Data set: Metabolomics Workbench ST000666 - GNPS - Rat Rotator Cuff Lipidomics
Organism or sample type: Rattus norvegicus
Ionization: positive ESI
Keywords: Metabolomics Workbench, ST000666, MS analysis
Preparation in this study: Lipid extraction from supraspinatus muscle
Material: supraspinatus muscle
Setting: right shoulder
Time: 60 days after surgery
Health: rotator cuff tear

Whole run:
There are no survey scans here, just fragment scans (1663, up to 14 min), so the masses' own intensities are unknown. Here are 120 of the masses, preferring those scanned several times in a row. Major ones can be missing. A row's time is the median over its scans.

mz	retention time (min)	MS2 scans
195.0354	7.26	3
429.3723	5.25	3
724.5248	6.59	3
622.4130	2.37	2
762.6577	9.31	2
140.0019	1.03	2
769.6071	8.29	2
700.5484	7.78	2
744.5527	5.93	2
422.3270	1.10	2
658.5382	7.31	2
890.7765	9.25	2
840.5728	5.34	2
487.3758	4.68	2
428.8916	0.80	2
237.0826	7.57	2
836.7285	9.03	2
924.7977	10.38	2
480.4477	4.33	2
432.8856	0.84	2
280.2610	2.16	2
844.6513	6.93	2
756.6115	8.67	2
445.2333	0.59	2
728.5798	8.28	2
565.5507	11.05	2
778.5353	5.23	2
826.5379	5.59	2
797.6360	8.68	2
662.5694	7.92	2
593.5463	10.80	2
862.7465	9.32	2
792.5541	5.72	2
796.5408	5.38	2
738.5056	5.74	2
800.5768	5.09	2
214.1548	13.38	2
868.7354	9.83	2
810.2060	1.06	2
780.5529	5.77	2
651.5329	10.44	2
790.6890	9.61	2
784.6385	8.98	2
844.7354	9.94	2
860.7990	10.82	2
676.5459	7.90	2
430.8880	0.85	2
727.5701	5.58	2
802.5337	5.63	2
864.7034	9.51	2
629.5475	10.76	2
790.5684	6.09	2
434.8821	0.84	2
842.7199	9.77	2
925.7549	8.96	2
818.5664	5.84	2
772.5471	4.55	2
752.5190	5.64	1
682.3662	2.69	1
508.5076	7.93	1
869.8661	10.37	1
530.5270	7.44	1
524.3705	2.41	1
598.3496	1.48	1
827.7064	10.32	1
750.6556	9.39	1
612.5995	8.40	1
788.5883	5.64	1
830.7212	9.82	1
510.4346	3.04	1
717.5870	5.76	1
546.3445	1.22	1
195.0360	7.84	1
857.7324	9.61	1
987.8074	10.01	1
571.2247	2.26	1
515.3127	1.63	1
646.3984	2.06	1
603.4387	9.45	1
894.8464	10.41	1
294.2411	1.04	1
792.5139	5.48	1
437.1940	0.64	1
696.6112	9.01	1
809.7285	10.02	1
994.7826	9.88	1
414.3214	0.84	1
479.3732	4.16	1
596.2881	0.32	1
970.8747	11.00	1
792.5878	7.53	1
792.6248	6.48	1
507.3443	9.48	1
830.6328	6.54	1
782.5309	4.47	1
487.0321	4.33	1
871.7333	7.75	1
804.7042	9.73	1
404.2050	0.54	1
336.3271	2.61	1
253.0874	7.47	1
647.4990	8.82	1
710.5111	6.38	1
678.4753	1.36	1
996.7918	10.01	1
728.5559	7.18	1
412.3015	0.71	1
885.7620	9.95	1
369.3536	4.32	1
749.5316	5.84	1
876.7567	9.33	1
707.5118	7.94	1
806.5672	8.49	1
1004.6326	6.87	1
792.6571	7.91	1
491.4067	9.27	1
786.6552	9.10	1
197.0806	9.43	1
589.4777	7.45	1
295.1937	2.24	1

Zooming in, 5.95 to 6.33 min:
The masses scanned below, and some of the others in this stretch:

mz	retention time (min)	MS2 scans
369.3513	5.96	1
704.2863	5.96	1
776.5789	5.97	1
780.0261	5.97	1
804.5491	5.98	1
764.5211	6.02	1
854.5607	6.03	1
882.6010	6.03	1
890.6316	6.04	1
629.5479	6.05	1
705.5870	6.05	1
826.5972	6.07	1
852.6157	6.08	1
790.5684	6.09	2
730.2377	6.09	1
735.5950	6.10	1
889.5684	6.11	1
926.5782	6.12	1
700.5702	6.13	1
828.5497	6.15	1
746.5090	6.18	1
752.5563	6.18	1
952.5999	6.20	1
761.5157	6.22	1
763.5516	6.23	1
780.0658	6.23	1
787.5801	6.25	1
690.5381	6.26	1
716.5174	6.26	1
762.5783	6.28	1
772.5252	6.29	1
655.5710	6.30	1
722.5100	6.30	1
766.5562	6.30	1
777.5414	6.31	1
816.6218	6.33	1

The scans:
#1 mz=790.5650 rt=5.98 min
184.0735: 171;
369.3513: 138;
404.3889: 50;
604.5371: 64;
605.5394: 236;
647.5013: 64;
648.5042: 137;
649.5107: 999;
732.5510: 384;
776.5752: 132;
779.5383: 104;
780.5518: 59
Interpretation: A weak lead: PC O-36:4, C44H82NO7P, [M+Na]+. Another ion of the same compound would help confirm this. Confidence 0.55.
Peaks: m/z 404.3889 C27H50NO+; m/z 369.3513 C27H45+

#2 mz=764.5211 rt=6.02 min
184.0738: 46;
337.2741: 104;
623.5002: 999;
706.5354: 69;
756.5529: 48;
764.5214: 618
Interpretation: Fragments are those of a phosphatidylethanolamine. Mass fits PE 38:6, C43H74NO8P, as [M+H]+.
Peaks: m/z 764.5214 precursor; m/z 337.2741 C21H37O3+

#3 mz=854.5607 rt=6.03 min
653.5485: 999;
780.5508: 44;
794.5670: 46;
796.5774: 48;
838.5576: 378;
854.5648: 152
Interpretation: Best ion formula, uncertain: C50H81NO8P+. This scan alone may not settle the call. Confidence 0.70.

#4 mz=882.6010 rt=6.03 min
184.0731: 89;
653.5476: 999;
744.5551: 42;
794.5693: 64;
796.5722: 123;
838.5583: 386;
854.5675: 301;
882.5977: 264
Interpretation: Best ion formula, uncertain: C52H85NO8P+. This scan alone may not settle the call.

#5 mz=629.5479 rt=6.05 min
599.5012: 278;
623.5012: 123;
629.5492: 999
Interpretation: Best ion formula, uncertain: C41H73O4+. Confidence 0.68.
Peaks: m/z 629.5492 precursor; m/z 599.5012 C39H67O4+ loss of C2H6

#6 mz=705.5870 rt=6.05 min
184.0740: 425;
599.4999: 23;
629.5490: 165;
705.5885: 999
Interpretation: Level 3: SM 34:0;O2 | C39H81N2O6P | [M+H]+.
Peaks: m/z 705.5885 precursor; m/z 184.0740 C5H15NO4P+

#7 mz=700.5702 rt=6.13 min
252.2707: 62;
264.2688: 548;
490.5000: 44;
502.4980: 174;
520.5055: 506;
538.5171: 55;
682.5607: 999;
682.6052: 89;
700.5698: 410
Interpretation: The fragments point to hexosylceramide: HexCer 18:1;O2/16:0, C40H77NO8, [M+H]+.
Peaks: m/z 700.5698 precursor; m/z 682.5607 C40H76NO7+ loss of H2O; m/z 538.5171 C34H68NO3+; m/z 520.5055 C34H66NO2+; m/z 502.4980 C34H64NO+; m/z 490.5000 C33H64NO+; m/z 264.2688 C18H34N+

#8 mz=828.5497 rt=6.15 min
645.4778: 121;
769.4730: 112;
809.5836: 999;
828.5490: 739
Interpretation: Best ion formula, uncertain: C46H80NNaO8P+. This scan alone may not settle the call. Some main peaks are unassigned, so the spectrum may be mixed.

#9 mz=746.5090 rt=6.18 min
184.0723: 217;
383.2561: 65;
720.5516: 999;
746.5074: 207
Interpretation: Best ion formula, uncertain: C43H73NO7P+. Some main peaks are unassigned, so the spectrum may be mixed.

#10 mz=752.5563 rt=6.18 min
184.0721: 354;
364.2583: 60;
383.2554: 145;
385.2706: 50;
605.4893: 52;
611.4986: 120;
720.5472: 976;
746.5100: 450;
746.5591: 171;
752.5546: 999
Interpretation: Best ion formula, uncertain: C43H79NO7P+.

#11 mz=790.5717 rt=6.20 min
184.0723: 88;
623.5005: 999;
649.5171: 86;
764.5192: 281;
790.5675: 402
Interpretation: Ion formula C46H81NO7P+; adduct and structure open. Confidence 0.93. Class: Glycerophospholipids. This scan alone may not settle the call.
Peaks: m/z 790.5675 precursor; m/z 184.0723 C5H15NO4P+

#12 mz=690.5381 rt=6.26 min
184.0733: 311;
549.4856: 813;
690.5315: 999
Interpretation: Tentative formulas, best first: C38H77NO7P+, score 0.66. If right, neutral C38H76NO7P, [M+H]+. Assuming C38H77NO7P+: peaks explained: 549.4856 C35H65O4+, 184.0733 C5H15NO4P+.

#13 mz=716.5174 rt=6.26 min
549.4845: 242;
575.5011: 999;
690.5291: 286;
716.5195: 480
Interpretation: Fragments are those of a phosphatidylethanolamine. Mass fits PE 34:2, C39H74NO8P, as [M+H]+. Only the total of carbons and double bonds is known.
Peaks: m/z 716.5195 precursor; m/z 575.5011 C37H67O4+; m/z 549.4845 C35H65O4+

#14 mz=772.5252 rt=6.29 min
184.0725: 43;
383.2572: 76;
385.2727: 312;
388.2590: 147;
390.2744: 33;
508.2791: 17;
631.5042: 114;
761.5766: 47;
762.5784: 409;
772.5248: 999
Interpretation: Ion formula C45H75NO7P+; adduct and structure open. Confidence 0.90.
Peaks: m/z 772.5248 precursor; m/z 508.2791 C27H43NO6P+; m/z 390.2744 C20H41NO4P+; m/z 388.2590 C20H39NO4P+; m/z 184.0725 C5H15NO4P+

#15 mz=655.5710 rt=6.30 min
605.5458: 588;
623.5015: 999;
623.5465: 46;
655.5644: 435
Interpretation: Reads as inorganic or metal-containing ion. Confidence 0.65.

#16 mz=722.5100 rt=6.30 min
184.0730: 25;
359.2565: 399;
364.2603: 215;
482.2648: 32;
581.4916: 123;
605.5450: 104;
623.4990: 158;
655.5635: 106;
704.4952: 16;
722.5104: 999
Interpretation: Ion formula C41H73NO7P+; adduct and structure open. Confidence 1.00.
Peaks: m/z 722.5104 precursor; m/z 581.4916 C39H65O3+; m/z 482.2648 C25H41NO6P+; m/z 364.2603 C18H39NO4P+; m/z 359.2565 C23H35O3+; m/z 184.0730 C5H15NO4P+

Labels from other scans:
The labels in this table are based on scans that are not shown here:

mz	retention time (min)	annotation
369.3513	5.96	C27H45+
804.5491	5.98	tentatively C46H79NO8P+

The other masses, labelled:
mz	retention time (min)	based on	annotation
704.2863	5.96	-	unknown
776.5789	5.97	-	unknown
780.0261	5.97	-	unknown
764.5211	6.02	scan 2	PE 38:6, C43H74NO8P [M+H]+
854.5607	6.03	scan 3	tentatively C50H81NO8P+
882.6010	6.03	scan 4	tentatively C52H85NO8P+
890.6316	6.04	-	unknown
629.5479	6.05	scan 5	tentatively C41H73O4+
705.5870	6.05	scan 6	SM 34:0;O2, C39H81N2O6P [M+H]+
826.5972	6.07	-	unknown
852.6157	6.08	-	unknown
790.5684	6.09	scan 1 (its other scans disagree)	tentatively PC O-36:4, C44H82NO7P [M+Na]+
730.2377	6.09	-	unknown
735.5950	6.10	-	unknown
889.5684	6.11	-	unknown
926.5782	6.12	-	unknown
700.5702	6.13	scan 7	HexCer 18:1;O2/16:0, C40H77NO8 [M+H]+
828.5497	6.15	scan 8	tentatively C46H80NNaO8P+ (the spectrum may be mixed)
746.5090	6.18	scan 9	tentatively C43H73NO7P+ (the spectrum may be mixed)
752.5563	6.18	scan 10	tentatively C43H79NO7P+
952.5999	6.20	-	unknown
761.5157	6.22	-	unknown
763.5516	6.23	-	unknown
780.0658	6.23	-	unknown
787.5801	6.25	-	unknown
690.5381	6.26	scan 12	unknown
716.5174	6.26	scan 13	PE 34:2, C39H74NO8P [M+H]+
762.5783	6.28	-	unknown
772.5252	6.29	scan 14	C45H75NO7P+
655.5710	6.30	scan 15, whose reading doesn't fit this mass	unknown
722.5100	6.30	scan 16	C41H73NO7P+
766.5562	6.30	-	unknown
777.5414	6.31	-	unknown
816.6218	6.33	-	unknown